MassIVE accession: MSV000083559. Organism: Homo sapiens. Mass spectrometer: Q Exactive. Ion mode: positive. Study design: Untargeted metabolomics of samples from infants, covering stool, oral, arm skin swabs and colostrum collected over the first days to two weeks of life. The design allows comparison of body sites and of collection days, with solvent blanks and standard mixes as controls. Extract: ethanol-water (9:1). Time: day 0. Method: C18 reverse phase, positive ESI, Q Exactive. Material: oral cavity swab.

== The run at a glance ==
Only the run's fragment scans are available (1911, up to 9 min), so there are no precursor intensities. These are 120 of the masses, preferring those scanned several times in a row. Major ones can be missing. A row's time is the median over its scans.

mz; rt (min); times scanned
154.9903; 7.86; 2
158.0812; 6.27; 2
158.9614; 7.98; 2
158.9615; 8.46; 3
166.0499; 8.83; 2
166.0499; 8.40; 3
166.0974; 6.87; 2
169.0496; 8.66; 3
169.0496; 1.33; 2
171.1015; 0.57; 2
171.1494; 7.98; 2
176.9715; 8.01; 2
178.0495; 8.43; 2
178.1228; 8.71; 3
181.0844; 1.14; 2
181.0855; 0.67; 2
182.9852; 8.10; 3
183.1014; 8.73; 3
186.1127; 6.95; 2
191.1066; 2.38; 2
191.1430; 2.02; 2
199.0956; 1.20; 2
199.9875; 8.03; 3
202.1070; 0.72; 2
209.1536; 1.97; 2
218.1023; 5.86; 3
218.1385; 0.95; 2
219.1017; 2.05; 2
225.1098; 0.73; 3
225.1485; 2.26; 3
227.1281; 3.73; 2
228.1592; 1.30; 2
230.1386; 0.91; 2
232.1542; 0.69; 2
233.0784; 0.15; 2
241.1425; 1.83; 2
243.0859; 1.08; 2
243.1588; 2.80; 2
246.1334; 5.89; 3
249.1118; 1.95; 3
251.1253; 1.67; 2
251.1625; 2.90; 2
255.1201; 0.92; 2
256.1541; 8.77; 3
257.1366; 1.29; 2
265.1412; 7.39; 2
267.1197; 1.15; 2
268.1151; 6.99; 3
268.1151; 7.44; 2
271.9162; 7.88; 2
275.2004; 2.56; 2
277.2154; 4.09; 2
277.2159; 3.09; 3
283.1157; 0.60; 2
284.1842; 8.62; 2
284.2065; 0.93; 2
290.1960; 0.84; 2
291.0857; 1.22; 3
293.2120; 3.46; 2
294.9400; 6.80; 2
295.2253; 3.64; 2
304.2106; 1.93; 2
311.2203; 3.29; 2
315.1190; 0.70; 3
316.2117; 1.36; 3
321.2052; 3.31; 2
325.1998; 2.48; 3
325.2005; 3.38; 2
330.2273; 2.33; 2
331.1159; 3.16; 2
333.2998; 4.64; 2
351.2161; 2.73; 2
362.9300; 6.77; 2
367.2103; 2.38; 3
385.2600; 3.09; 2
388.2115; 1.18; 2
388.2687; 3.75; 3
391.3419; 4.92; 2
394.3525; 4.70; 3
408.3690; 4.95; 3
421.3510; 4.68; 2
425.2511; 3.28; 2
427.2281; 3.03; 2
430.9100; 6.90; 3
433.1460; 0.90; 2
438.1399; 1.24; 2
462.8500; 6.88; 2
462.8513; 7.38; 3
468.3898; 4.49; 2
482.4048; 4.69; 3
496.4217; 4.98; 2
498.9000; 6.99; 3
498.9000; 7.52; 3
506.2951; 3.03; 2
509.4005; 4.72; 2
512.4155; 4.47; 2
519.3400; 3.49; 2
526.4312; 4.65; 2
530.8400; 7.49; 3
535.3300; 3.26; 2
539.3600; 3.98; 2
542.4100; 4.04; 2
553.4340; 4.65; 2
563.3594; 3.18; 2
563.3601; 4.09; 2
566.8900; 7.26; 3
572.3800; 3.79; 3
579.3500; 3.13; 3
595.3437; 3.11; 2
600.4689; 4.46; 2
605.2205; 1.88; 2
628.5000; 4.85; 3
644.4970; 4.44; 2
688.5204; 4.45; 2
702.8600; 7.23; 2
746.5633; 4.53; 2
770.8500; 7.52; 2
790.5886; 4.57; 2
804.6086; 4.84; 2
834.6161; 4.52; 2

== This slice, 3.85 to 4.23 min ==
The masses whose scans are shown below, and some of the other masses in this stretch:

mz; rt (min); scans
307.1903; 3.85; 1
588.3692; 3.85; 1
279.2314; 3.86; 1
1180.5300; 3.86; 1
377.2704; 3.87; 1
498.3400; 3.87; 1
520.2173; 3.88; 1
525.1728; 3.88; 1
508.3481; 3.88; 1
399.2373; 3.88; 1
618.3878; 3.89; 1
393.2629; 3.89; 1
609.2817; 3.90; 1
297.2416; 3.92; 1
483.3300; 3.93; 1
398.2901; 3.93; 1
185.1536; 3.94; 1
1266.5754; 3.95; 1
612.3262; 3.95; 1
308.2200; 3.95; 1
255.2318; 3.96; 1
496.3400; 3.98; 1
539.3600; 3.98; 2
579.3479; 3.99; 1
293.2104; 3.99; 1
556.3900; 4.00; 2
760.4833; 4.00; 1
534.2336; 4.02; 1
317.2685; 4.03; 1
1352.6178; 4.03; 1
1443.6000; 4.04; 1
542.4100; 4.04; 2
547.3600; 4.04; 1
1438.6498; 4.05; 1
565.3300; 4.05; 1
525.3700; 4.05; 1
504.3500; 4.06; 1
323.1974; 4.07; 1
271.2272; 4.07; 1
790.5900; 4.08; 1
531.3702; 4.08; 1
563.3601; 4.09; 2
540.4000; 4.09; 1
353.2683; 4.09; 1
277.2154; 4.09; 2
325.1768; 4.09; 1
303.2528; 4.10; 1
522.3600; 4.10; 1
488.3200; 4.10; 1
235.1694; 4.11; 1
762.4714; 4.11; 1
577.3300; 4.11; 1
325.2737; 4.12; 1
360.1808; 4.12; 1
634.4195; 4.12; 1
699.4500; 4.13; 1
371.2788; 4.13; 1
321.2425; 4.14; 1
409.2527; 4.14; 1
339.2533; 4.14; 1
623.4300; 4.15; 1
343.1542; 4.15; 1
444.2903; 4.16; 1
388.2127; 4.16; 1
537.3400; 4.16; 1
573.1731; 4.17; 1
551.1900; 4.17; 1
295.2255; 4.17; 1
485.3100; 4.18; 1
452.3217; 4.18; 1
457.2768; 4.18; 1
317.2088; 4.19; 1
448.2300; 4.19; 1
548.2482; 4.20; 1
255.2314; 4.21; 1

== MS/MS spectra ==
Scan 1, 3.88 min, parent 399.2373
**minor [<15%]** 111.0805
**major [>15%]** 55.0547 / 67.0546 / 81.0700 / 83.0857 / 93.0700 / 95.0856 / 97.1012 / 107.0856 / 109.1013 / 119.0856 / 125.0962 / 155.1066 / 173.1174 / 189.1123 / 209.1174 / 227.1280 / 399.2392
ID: Composition C21H35O7+; not identified further. Confidence 0.94.
Assigned peaks:
  399.2392 C21H35O7+ (precursor)
  227.1280 C12H19O4+
  209.1174 C12H17O3+
  189.1123 C9H17O4+
  173.1174 C9H17O3+
  155.1066 C9H15O2+
  119.0856 C9H11+
  111.0805 C7H11O+
  109.1013 C8H13+
  107.0856 C8H11+
  97.1012 C7H13+
  95.0856 C7H11+
  93.0700 C7H9+
  83.0857 C6H11+
  81.0700 C6H9+
  67.0546 C5H7+
  55.0547 C4H7+

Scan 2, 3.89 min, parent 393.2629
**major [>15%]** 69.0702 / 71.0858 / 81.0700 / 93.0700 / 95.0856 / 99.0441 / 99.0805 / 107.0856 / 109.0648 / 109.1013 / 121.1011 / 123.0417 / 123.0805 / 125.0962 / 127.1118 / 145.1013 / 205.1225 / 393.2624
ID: Tentative composition C23H37O5+. Confidence 0.89.
Assigned peaks:
  393.2624 C23H37O5+ (precursor)
  205.1225 C13H17O2+
  145.1013 C11H13+
  127.1118 C8H15O+
  109.1013 C8H13+
  109.0648 C7H9O+
  107.0856 C8H11+
  99.0805 C6H11O+
  99.0441 C5H7O2+
  95.0856 C7H11+
  93.0700 C7H9+
  81.0700 C6H9+
  71.0858 C5H11+
  69.0702 C5H9+

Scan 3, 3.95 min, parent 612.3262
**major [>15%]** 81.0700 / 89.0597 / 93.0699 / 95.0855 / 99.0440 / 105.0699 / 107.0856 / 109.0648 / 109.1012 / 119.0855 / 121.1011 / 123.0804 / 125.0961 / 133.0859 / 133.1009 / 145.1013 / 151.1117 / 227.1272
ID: Composition C29H52NNaO9P+; not identified further. This ion alone may not settle the call. Confidence 0.94.
Assigned peaks:
  227.1272 C12H19O4+
  151.1117 C10H15O+
  145.1013 C11H13+
  133.1009 C10H13+
  133.0859 C6H13O3+
  119.0855 C9H11+
  109.1012 C8H13+
  109.0648 C7H9O+
  107.0856 C8H11+
  105.0699 C8H9+
  99.0440 C5H7O2+
  95.0855 C7H11+
  93.0699 C7H9+
  89.0597 C4H9O2+
  81.0700 C6H9+

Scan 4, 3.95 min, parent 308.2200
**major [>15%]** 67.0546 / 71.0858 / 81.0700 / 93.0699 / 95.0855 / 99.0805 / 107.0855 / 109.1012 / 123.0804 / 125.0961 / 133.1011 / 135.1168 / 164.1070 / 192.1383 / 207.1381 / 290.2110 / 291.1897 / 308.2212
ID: C18H30NO3+; most likely C18H29NO3 as [M+H]+. No structure assigned. Confidence 0.89.
Assigned peaks:
  308.2212 C18H30NO3+ (precursor)
  290.2110 C18H28NO2+
  207.1381 C13H19O2+
  192.1383 C12H18NO+
  164.1070 C10H14NO+
  135.1168 C10H15+
  133.1011 C10H13+
  109.1012 C8H13+
  107.0855 C8H11+
  99.0805 C6H11O+
  95.0855 C7H11+
  93.0699 C7H9+
  81.0700 C6H9+
  71.0858 C5H11+
  67.0546 C5H7+

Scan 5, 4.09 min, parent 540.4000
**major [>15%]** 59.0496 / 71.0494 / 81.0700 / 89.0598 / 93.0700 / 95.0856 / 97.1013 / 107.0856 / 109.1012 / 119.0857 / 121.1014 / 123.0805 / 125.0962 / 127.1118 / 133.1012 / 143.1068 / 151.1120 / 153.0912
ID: Low-mass fragments fit 133.1012 C10H13+, 119.0857 C9H11+, 109.1012 C8H13+, 107.0856 C8H11+, 97.1013 C7H13+, 95.0856 C7H11+, 93.0700 C7H9+, 89.0598 C4H9O2+, 81.0700 C6H9+, 59.0496 C3H7O+. Often a marker: 89.0598 (polyethylene glycol unit); isomers are possible. Ranked ion formulas (unconfirmed): C29H54N3O6+ 0.15. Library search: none.

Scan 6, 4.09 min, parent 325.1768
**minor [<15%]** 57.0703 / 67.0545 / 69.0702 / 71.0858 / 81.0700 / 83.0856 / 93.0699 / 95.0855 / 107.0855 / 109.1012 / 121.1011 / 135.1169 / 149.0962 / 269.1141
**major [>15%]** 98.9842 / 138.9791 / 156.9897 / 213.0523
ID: C14H30O6P+; most likely C14H29O6P as [M+H]+. No structure assigned. Confidence 0.87.
Assigned peaks:
  213.0523 C6H14O6P+
  156.9897 C2H6O6P+
  149.0962 C10H13O+
  138.9791 C2H4O5P+
  109.1012 C8H13+
  107.0855 C8H11+
  98.9842 H4O4P+
  95.0855 C7H11+
  93.0699 C7H9+
  81.0700 C6H9+
  69.0702 C5H9+
  67.0545 C5H7+
  57.0703 C4H9+

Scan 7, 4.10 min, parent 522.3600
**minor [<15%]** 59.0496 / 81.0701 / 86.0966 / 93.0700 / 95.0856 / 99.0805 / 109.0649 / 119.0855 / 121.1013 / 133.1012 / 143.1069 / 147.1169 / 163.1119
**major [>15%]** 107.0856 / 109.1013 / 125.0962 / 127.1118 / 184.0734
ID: Low-mass fragments fit 147.1169 C11H15+, 133.1012 C10H13+, 119.0855 C9H11+, 109.1013 C8H13+, 107.0856 C8H11+, 95.0856 C7H11+, 93.0700 C7H9+, 86.0966 C5H12N+, 81.0701 C6H9+, 59.0496 C3H7O+. Ranked ion formulas (unconfirmed): C30H52NO4S+ 0.31. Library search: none.

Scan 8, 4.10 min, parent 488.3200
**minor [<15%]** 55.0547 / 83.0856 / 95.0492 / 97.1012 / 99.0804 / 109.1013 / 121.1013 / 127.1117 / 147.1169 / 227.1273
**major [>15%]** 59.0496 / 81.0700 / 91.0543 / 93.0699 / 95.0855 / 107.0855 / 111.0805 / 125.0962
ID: Low-mass fragments fit 147.1169 C11H15+, 109.1013 C8H13+, 107.0855 C8H11+, 97.1012 C7H13+, 95.0855 C7H11+, 93.0699 C7H9+, 91.0543 C7H7+, 83.0856 C6H11+, 81.0700 C6H9+, 59.0496 C3H7O+, 55.0547 C4H7+. Often a marker: 91.0543 (benzyl or tropylium); isomers are possible. Ranked ion formulas (unconfirmed): C25H46NO8+ 0.26. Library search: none.

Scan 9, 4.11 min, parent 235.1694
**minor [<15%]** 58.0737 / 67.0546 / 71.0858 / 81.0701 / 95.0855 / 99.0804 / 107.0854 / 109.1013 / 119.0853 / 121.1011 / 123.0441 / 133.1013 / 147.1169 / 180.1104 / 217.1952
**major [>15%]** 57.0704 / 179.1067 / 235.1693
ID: Likely 3,5-Ditert-butyl-4-hydroxybenzaldehyde, CC(C)(C)c1cc(C=O)cc(C(C)(C)C)c1O (C15H22O2, [M+H]+). Confidence 0.85.
Assigned peaks:
  235.1693 C15H23O2+ (precursor)
  179.1067 C11H15O2+
  133.1013 C10H13+
  123.0441 C7H7O2+
  95.0855 C7H11+
  81.0701 C6H9+
  71.0858 C5H11+
  57.0704 C4H9+
Chance of each structure for C15H22O2 [M+H]+:
  3,5-Ditert-butyl-4-hydroxybenzaldehyde, CC(C)(C)c1cc(C=O)cc(C(C)(C)C)c1O 0.85
  3,5-Di-tert-butylsalicylaldehyde, CC(C)(C)c1cc(C=O)c(O)c(C(C)(C)C)c1 0.06
  none of these 0.09

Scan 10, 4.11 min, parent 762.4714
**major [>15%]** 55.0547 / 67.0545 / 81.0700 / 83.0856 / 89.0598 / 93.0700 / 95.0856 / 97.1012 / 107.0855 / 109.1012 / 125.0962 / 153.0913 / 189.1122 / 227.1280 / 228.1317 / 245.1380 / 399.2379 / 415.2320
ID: Low-mass fragments fit 109.1012 C8H13+, 107.0855 C8H11+, 97.1012 C7H13+, 95.0856 C7H11+, 93.0700 C7H9+, 89.0598 C4H9O2+, 83.0856 C6H11+, 81.0700 C6H9+, 67.0545 C5H7+, 55.0547 C4H7+. Often a marker: 89.0598 (polyethylene glycol unit); isomers are possible. No formula scored well. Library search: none.

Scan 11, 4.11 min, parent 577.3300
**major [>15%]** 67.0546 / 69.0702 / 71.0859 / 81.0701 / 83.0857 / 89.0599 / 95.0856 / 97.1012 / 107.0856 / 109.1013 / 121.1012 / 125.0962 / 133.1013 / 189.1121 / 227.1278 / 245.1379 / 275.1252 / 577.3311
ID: Low-mass fragments fit 133.1013 C10H13+, 109.1013 C8H13+, 107.0856 C8H11+, 97.1012 C7H13+, 95.0856 C7H11+, 89.0599 C4H9O2+, 83.0857 C6H11+, 81.0701 C6H9+, 71.0859 C5H11+, 69.0702 C5H9+, 67.0546 C5H7+. Often a marker: 89.0599 (polyethylene glycol unit); isomers are possible. Ranked ion formulas (unconfirmed): C32H50O7P+ 0.15. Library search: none.

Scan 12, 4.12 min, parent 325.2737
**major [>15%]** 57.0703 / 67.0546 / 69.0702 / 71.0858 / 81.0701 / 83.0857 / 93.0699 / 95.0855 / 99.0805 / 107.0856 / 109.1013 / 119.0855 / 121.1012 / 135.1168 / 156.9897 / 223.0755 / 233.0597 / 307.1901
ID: Level 3: related to FA 18:2, with +C2H4O (+44.0262 Da). Ion C20H37O3+, neutral C20H36O3. The link is tentative.
Assigned peaks:
  135.1168 C10H15+
  119.0855 C9H11+
  109.1013 C8H13+
  107.0856 C8H11+
  99.0805 C6H11O+
  95.0855 C7H11+
  93.0699 C7H9+
  83.0857 C6H11+
  81.0701 C6H9+
  71.0858 C5H11+
  69.0702 C5H9+
  67.0546 C5H7+
  57.0703 C4H9+

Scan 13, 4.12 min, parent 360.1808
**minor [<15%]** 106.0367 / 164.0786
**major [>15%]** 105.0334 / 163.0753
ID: Tentatively Di(propylene glycol) dibenzoate, CC(COCC(C)OC(=O)c1ccccc1)OC(=O)c1ccccc1 (C20H22O5, [M+NH4]+). Confidence 0.63. Likely class: Benzene and substituted derivatives.
Assigned peaks:
  163.0753 C10H11O2+
  105.0334 C7H5O+
Chance of each structure for C20H22O5 [M+NH4]+:
  Di(propylene glycol) dibenzoate, CC(COCC(C)OC(=O)c1ccccc1)OC(=O)c1ccccc1 0.63
  2-(2-benzoyloxypropoxy)propyl benzoate, CC(COC(=O)c1ccccc1)OCC(C)OC(=O)c1ccccc1 0.14
  2-(1-benzoyloxypropan-2-yloxy)propyl benzoate, CC(COC(=O)c1ccccc1)OC(C)COC(=O)c1ccccc1 0.06
  3-(3-benzoyloxypropoxy)propyl benzoate, O=C(OCCCOCCCOC(=O)c1ccccc1)c1ccccc1 0.04
  none of these 0.13

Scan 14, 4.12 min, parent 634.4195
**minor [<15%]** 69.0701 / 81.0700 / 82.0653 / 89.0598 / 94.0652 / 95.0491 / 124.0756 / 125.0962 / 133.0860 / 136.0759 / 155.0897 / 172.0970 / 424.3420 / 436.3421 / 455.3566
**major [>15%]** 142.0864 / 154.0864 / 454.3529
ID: Low-mass fragments fit 94.0652 C6H8N+, 89.0598 C4H9O2+, 82.0653 C5H8N+, 81.0700 C6H9+. No formula scored well. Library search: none.

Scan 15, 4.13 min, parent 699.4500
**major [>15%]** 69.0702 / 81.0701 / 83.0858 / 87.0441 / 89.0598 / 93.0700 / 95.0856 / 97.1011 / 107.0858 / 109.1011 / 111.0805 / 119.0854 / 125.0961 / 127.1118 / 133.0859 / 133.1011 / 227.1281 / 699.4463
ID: Low-mass fragments fit 133.1011 C10H13+, 119.0854 C9H11+, 109.1011 C8H13+, 107.0858 C8H11+, 97.1011 C7H13+, 95.0856 C7H11+, 93.0700 C7H9+, 89.0598 C4H9O2+, 87.0441 C4H7O2+, 83.0858 C6H11+, 81.0701 C6H9+, 69.0702 C5H9+. Often a marker: 89.0598 (polyethylene glycol unit); isomers are possible. Ranked ion formulas (unconfirmed): C34H67O14+ 0.08. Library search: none.

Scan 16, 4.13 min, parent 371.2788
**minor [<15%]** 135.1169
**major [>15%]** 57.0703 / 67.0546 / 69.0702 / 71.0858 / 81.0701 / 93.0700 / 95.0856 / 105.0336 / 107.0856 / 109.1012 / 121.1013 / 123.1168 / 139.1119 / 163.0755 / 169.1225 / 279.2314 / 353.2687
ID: C21H39O5+; most likely C21H38O5 as [M+H]+. No structure assigned. Confidence 0.81.
Assigned peaks:
  353.2687 C21H37O4+
  279.2314 C18H31O2+
  169.1225 C10H17O2+
  163.0755 C10H11O2+
  139.1119 C9H15O+
  135.1169 C10H15+
  123.1168 C9H15+
  109.1012 C8H13+
  107.0856 C8H11+
  105.0336 C7H5O+
  95.0856 C7H11+
  93.0700 C7H9+
  81.0701 C6H9+
  71.0858 C5H11+
  69.0702 C5H9+
  67.0546 C5H7+
  57.0703 C4H9+

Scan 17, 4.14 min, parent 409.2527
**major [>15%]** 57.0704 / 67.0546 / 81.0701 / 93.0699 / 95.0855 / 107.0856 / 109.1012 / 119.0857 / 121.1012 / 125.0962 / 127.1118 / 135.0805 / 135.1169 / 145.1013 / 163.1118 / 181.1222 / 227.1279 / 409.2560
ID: Tentative composition C21H38NaO6+. This ion alone may not settle the call. Confidence 0.61.
Assigned peaks:
  409.2560 C21H38NaO6+ (precursor)
  227.1279 C12H19O4+
  181.1222 C11H17O2+
  163.1118 C11H15O+
  145.1013 C11H13+
  135.1169 C10H15+
  127.1118 C8H15O+
  119.0857 C9H11+
  109.1012 C8H13+
  107.0856 C8H11+
  95.0855 C7H11+
  93.0699 C7H9+
  81.0701 C6H9+
  67.0546 C5H7+
  57.0704 C4H9+

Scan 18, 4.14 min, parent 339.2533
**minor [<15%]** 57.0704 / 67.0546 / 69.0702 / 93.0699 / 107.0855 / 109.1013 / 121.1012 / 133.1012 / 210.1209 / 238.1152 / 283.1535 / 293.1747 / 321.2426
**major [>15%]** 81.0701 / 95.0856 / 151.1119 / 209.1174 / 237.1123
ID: C20H35O4+; most likely C20H34O4 as [M+H]+. No structure assigned. Confidence 0.84.
Assigned peaks:
  321.2426 C20H33O3+
  209.1174 C12H17O3+
  151.1119 C10H15O+
  133.1012 C10H13+
  109.1013 C8H13+
  107.0855 C8H11+
  95.0856 C7H11+
  93.0699 C7H9+
  81.0701 C6H9+
  69.0702 C5H9+
  67.0546 C5H7+
  57.0704 C4H9+

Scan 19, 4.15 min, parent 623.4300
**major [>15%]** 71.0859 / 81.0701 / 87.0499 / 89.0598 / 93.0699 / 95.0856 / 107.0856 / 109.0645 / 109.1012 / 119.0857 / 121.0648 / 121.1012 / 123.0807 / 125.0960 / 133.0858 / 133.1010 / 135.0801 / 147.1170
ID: Tentative composition C39H59O6+. A better scan would help confirm this. Confidence 0.86.
Assigned peaks:
  147.1170 C11H15+
  133.1010 C10H13+
  121.0648 C8H9O+
  119.0857 C9H11+
  109.1012 C8H13+
  109.0645 C7H9O+
  107.0856 C8H11+
  95.0856 C7H11+
  93.0699 C7H9+
  81.0701 C6H9+
  71.0859 C5H11+

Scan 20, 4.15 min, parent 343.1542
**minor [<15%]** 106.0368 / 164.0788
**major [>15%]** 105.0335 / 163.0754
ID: Tentatively Di(propylene glycol) dibenzoate, CC(COCC(C)OC(=O)c1ccccc1)OC(=O)c1ccccc1 (C20H22O5, [M+H]+). Confidence 0.61.
Assigned peaks:
  163.0754 C10H11O2+
  105.0335 C7H5O+
Chance of each structure for C20H22O5 [M+H]+:
  Di(propylene glycol) dibenzoate, CC(COCC(C)OC(=O)c1ccccc1)OC(=O)c1ccccc1 0.61
  2-(2-benzoyloxypropoxy)propyl benzoate, CC(COC(=O)c1ccccc1)OCC(C)OC(=O)c1ccccc1 0.11
  3-(3-benzoyloxypropoxy)propyl benzoate, O=C(OCCCOCCCOC(=O)c1ccccc1)c1ccccc1 0.10
  2-(1-benzoyloxypropan-2-yloxy)propyl benzoate, CC(COC(=O)c1ccccc1)OC(C)COC(=O)c1ccccc1 0.09
  none of these 0.09

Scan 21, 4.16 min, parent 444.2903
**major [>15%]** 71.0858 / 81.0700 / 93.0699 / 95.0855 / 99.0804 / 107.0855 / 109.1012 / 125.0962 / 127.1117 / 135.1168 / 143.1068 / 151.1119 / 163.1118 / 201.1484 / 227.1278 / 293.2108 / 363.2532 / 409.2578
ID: Low-mass fragments fit 135.1168 C10H15+, 109.1012 C8H13+, 107.0855 C8H11+, 95.0855 C7H11+, 93.0699 C7H9+, 81.0700 C6H9+, 71.0858 C5H11+. No formula scored well. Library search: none.

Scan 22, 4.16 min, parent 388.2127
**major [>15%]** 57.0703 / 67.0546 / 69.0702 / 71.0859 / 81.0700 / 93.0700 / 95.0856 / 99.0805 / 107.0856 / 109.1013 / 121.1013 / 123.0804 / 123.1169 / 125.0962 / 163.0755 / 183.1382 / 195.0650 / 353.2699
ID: Composition C22H30NO5+; not identified further. A better scan would help confirm this. Confidence 0.94.
Assigned peaks:
  195.0650 C10H11O4+
  183.1382 C11H19O2+
  163.0755 C10H11O2+
  123.1169 C9H15+
  109.1013 C8H13+
  107.0856 C8H11+
  99.0805 C6H11O+
  95.0856 C7H11+
  93.0700 C7H9+
  81.0700 C6H9+
  71.0859 C5H11+
  69.0702 C5H9+
  67.0546 C5H7+
  57.0703 C4H9+

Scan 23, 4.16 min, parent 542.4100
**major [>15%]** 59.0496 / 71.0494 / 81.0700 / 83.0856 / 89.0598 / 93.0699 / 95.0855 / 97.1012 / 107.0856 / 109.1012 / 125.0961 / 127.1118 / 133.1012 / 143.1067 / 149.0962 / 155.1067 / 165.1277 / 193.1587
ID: [M+NH4]+ of C30H52O7; a weak lead is Pseudodehydrothyrsiferol, C=C(CCC(O)C1(C)CCC(C(C)(C)O)O1)C1CCC2OC(C3(C)CCC(C(C)(C)O)O3)CCC2(C)O1 or something close to it. Confidence 0.51.
Assigned peaks:
  193.1587 C13H21O+
  165.1277 C11H17O+
  155.1067 C9H15O2+
  149.0962 C10H13O+
  143.1067 C8H15O2+
  133.1012 C10H13+
  127.1118 C8H15O+
  109.1012 C8H13+
  107.0856 C8H11+
  97.1012 C7H13+
  95.0855 C7H11+
  93.0699 C7H9+
  83.0856 C6H11+
  81.0700 C6H9+
  71.0494 C4H7O+
  59.0496 C3H7O+
Chance of each structure for C30H52O7 [M+NH4]+:
  Pseudodehydrothyrsiferol, C=C(CCC(O)C1(C)CCC(C(C)(C)O)O1)C1CCC2OC(C3(C)CCC(C(C)(C)O)O3)CCC2(C)O1 0.29
  CC(CO)C1CCC(C)(C2CCC(C)(C3CCC(C4(C)CCC(C5(C)CCC(C(C)(C)O)O5)O4)O3)O2)O1 0.06
  none of these 0.65

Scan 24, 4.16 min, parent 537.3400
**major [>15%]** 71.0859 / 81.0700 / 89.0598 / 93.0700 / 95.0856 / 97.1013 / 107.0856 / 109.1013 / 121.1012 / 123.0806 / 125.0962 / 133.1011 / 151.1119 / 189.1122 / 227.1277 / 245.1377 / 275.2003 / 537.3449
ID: Composition C30H49O8+; not identified further. Confidence 0.93.
Assigned peaks:
  537.3449 C30H49O8+ (precursor)
  275.2003 C18H27O2+
  245.1377 C12H21O5+
  227.1277 C12H19O4+
  189.1122 C9H17O4+
  151.1119 C10H15O+
  133.1011 C10H13+
  109.1013 C8H13+
  107.0856 C8H11+
  97.1013 C7H13+
  95.0856 C7H11+
  93.0700 C7H9+
  81.0700 C6H9+
  71.0859 C5H11+

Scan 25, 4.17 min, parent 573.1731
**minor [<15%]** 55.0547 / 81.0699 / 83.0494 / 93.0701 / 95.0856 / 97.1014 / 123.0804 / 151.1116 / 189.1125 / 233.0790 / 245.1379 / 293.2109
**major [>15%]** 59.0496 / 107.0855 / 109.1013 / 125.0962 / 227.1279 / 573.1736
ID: C30H30NaO10+; most likely C30H30O10 as [M+Na]+. No structure assigned. A better scan would help confirm this. Confidence 0.75.
Assigned peaks:
  573.1736 C30H30NaO10+ (precursor)
  245.1379 C12H21O5+
  233.0790 C11H14NaO4+
  227.1279 C12H19O4+
  189.1125 C9H17O4+
  151.1116 C10H15O+
  109.1013 C8H13+
  107.0855 C8H11+
  97.1014 C7H13+
  95.0856 C7H11+
  93.0701 C7H9+
  83.0494 C5H7O+
  81.0699 C6H9+
  59.0496 C3H7O+
  55.0547 C4H7+
Chance of each structure for C30H30O10 [M+Na]+:
  O=C(OCCOCCOC(=O)c1ccccc1C(=O)OCCOCCOC(=O)c1ccccc1)c1ccccc1 (in silico) 0.16
  none of these 0.84

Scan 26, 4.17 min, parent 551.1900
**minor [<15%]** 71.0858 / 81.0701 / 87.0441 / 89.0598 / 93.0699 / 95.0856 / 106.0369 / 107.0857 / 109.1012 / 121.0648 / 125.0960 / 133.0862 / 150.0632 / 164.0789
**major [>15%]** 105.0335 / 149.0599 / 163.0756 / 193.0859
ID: Appears at about the same time as scan 25, and the two masses fit one molecule, C30H30O10, as [M+Na]+ there and [M+H]+ here. The ion is then C30H31O10+.
Assigned peaks:
  193.0859 C11H13O3+
  163.0756 C10H11O2+
  149.0599 C9H9O2+
  133.0862 C6H13O3+
  121.0648 C8H9O+
  109.1012 C8H13+
  107.0857 C8H11+
  105.0335 C7H5O+
  95.0856 C7H11+
  93.0699 C7H9+
  89.0598 C4H9O2+
  87.0441 C4H7O2+
  81.0701 C6H9+
  71.0858 C5H11+

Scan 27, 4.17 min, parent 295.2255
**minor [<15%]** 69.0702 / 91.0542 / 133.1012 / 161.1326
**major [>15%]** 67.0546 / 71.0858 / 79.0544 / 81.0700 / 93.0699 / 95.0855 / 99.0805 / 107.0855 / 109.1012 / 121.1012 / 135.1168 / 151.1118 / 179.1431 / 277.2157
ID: FA 18:3;O, C18H30O3, [M+H]+ (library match).
Assigned peaks:
  277.2157 C18H29O2+
  179.1431 C12H19O+
  161.1326 C12H17+
  151.1118 C10H15O+
  135.1168 C10H15+
  133.1012 C10H13+
  109.1012 C8H13+
  107.0855 C8H11+
  99.0805 C6H11O+
  95.0855 C7H11+
  93.0699 C7H9+
  91.0542 C7H7+
  81.0700 C6H9+
  79.0544 C6H7+
  71.0858 C5H11+
  69.0702 C5H9+
  67.0546 C5H7+

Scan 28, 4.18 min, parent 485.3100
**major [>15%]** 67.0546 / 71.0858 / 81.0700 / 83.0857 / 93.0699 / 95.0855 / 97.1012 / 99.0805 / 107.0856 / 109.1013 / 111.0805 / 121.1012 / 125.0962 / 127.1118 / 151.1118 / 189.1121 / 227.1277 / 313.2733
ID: Ranked ion formulas (unconfirmed): C26H45O8+ 0.50. The first would be C26H44O8 as [M+H]+. Assuming C26H45O8+: peaks explained: 313.2733 C19H37O3+, 227.1277 C12H19O4+, 189.1121 C9H17O4+, 151.1118 C10H15O+, 127.1118 C8H15O+, 111.0805 C7H11O+, 109.1013 C8H13+, 107.0856 C8H11+, 99.0805 C6H11O+, 97.1012 C7H13+, 95.0855 C7H11+, 93.0699 C7H9+, 83.0857 C6H11+, 81.0700 C6H9+, 71.0858 C5H11+, 67.0546 C5H7+. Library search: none.

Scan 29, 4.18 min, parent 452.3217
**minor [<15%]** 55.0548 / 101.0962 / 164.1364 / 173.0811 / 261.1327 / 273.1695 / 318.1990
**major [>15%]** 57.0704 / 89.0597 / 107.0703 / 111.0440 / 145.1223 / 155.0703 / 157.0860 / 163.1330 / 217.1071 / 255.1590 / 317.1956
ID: Likely Bis[2-(2-butoxyethoxy)ethyl] hexandioate, CCCCOCCOCCOC(=O)CCCCC(=O)OCCOCCOCCCC (C22H42O8, [M+NH4]+). Confidence 0.70.
Assigned peaks:
  217.1071 C10H17O5+
  173.0811 C8H13O4+
  163.1330 C8H19O3+
  157.0860 C8H13O3+
  155.0703 C8H11O3+
  145.1223 C8H17O2+
  111.0440 C6H7O2+
  107.0703 C4H11O3+
  101.0962 C6H13O+
  89.0597 C4H9O2+
  57.0704 C4H9+
  55.0548 C4H7+
Chance of each structure for C22H42O8 [M+NH4]+:
  Bis[2-(2-butoxyethoxy)ethyl] hexandioate, CCCCOCCOCCOC(=O)CCCCC(=O)OCCOCCOCCCC 0.70
  bis[2-(2-butoxyethoxy)ethyl] 2-propylpropanedioate, CCCCOCCOCCOC(=O)C(CCC)C(=O)OCCOCCOCCCC 0.03
  none of these 0.27

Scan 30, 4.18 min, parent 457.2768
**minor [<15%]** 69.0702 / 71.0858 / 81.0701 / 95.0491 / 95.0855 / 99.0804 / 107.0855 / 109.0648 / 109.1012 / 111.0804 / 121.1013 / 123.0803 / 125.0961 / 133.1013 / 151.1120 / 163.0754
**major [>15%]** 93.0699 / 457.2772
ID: Appears at about the same time as scan 29, and together they fit one molecule, C22H42O8, as [M+NH4]+ there and [M+Na]+ here. Likely Bis[2-(2-butoxyethoxy)ethyl] hexandioate, CCCCOCCOCCOC(=O)CCCCC(=O)OCCOCCOCCCC or a close isomer (C22H42O8, [M+Na]+). This ion alone may not settle the call. Confidence 0.71.
Assigned peaks:
  457.2772 C22H42NaO8+ (precursor)
  163.0754 C10H11O2+
  151.1120 C10H15O+
  133.1013 C10H13+
  111.0804 C7H11O+
  109.1012 C8H13+
  109.0648 C7H9O+
  107.0855 C8H11+
  99.0804 C6H11O+
  95.0855 C7H11+
  95.0491 C6H7O+
  93.0699 C7H9+
  81.0701 C6H9+
  71.0858 C5H11+
  69.0702 C5H9+

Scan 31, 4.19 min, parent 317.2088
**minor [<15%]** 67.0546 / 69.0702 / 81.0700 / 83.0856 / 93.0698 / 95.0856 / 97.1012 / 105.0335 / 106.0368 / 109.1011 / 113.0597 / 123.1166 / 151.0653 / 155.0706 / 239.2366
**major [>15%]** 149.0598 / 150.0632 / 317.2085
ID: Comes out with scan 27, and together they fit one molecule, C18H30O3, as [M+H]+ there and [M+Na]+ here. Going by this scan only: Low-mass fragments fit 123.1166 C9H15+, 109.1011 C8H13+, 97.1012 C7H13+, 95.0856 C7H11+, 93.0698 C7H9+, 83.0856 C6H11+, 81.0700 C6H9+, 69.0702 C5H9+, 67.0546 C5H7+. No formula scored well. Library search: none.

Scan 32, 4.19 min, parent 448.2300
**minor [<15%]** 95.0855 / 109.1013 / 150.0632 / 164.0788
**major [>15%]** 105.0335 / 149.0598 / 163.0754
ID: C24H34NO7+; most likely C24H30O7 as [M+NH4]+. No structure assigned. Confidence 0.78.
Assigned peaks:
  163.0754 C10H11O2+
  149.0598 C9H9O2+
  105.0335 C7H5O+

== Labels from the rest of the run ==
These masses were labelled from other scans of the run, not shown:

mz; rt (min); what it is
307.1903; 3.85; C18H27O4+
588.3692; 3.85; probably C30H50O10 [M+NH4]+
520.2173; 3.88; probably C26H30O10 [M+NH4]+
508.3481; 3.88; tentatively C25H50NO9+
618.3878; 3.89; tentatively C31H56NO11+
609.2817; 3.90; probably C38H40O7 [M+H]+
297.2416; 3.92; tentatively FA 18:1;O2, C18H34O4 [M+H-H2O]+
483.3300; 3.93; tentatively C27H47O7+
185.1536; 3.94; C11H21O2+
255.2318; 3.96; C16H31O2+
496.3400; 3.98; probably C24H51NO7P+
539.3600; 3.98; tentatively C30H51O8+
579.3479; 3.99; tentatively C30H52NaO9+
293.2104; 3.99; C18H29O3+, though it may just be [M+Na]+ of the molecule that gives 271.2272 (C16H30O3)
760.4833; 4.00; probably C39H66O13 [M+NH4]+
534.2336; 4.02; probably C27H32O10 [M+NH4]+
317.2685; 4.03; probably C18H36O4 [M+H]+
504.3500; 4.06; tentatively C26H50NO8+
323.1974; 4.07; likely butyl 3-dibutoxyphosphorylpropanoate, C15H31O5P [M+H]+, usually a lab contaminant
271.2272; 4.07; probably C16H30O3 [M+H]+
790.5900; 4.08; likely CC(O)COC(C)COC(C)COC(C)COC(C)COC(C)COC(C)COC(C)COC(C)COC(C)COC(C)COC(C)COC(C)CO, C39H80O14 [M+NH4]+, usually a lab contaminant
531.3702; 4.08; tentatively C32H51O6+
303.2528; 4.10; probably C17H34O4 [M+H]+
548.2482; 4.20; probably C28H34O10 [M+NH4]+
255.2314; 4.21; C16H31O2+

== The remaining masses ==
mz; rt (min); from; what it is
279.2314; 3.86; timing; probably [M+H-2H2O]+ of the molecule that gives 297.2416 (tentatively FA 18:1;O2)
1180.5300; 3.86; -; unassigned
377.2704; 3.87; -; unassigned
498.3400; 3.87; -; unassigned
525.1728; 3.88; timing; probably [M+Na]+ of the molecule that gives 520.2173 (C26H30O10)
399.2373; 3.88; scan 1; C21H35O7+
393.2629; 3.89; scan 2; tentatively C23H37O5+
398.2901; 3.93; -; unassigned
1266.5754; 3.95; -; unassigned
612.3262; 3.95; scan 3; probably C29H52NNaO9P+
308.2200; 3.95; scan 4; probably C18H29NO3 [M+H]+
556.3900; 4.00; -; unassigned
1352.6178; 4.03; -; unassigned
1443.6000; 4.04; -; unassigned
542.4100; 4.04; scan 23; tentatively Pseudodehydrothyrsiferol or an isomer, C30H52O7 [M+NH4]+
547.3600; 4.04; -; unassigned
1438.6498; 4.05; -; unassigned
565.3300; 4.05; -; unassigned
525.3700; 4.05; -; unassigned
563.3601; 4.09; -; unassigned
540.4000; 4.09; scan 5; unassigned
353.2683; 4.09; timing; probably [M+H-H2O]+ of the molecule that gives 371.2788 (C21H38O5)
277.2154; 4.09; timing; probably [M+H-H2O]+ of the molecule that gives 295.2255 (putatively FA 18:3;O)
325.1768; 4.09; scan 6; probably C14H29O6P [M+H]+
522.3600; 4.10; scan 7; unassigned
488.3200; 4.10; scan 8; unassigned
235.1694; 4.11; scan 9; likely 3,5-Ditert-butyl-4-hydroxybenzaldehyde, C15H22O2 [M+H]+, usually a lab contaminant
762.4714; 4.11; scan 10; unassigned
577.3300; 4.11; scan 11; unassigned
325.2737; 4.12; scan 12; C20H37O3+
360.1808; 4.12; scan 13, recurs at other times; tentatively Di(propylene glycol) dibenzoate, C20H22O5 [M+NH4]+, usually a lab contaminant (perhaps background, or a peak's tail)
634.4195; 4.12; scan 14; unassigned
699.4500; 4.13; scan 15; unassigned
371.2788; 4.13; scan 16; probably C21H38O5 [M+H]+
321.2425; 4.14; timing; probably [M+H-H2O]+ of the molecule that gives 339.2533 (C20H34O4)
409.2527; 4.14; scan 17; tentatively C21H38NaO6+
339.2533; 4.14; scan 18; probably C20H34O4 [M+H]+
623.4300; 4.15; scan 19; tentatively C39H59O6+
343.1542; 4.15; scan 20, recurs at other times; tentatively Di(propylene glycol) dibenzoate, C20H22O5 [M+H]+, usually a lab contaminant (perhaps background, or a peak's tail)
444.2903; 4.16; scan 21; unassigned
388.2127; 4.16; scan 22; probably C22H30NO5+
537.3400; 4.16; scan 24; C30H49O8+
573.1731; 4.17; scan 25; probably C30H30O10 [M+Na]+
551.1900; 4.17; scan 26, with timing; probably [M+H]+ of the molecule that gives 573.1731 (C30H30O10)
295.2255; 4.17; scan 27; putatively FA 18:3;O, C18H30O3 [M+H]+
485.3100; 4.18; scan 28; unassigned
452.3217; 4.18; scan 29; likely Bis[2-(2-butoxyethoxy)ethyl] hexandioate, C22H42O8 [M+NH4]+, usually a lab contaminant
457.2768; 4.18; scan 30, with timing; probably [M+Na]+ of the molecule that gives 452.3217 (likely Bis[2-(2-butoxyethoxy)ethyl] hexandioate), usually a lab contaminant
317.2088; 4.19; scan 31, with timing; probably [M+Na]+ of the molecule that gives 295.2255 (putatively FA 18:3;O)
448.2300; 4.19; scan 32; probably C24H30O7 [M+NH4]+

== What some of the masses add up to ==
- At 3.88 min, 2 masses probably come from one molecule, C26H30O10: 520.2173 [M+NH4]+ and 525.1728 [M+Na]+.
- At 3.92 min, 2 masses probably come from one molecule, tentatively FA 18:1;O2 (C18H34O4): 297.2416 [M+H-H2O]+ and 279.2314 [M+H-2H2O]+.
- At 4.13 min, 2 masses probably come from one molecule, C21H38O5: 371.2788 [M+H]+ and 353.2683 [M+H-H2O]+.
- At 4.14 min, 2 masses probably come from one molecule, C20H34O4: 339.2533 [M+H]+ and 321.2425 [M+H-H2O]+.
- At 4.17 min, 2 masses probably come from one molecule, C30H30O10: 573.1731 [M+Na]+ and 551.1900 [M+H]+.
- At 4.17 min, 3 masses probably come from one molecule, putatively FA 18:3;O (C18H30O3): 295.2255 [M+H]+, 317.2088 [M+Na]+ and 277.2154 [M+H-H2O]+.
- At 4.18 min, 2 masses probably come from one molecule, likely Bis[2-(2-butoxyethoxy)ethyl] hexandioate (C22H42O8), usually a lab contaminant: 452.3217 [M+NH4]+ and 457.2768 [M+Na]+.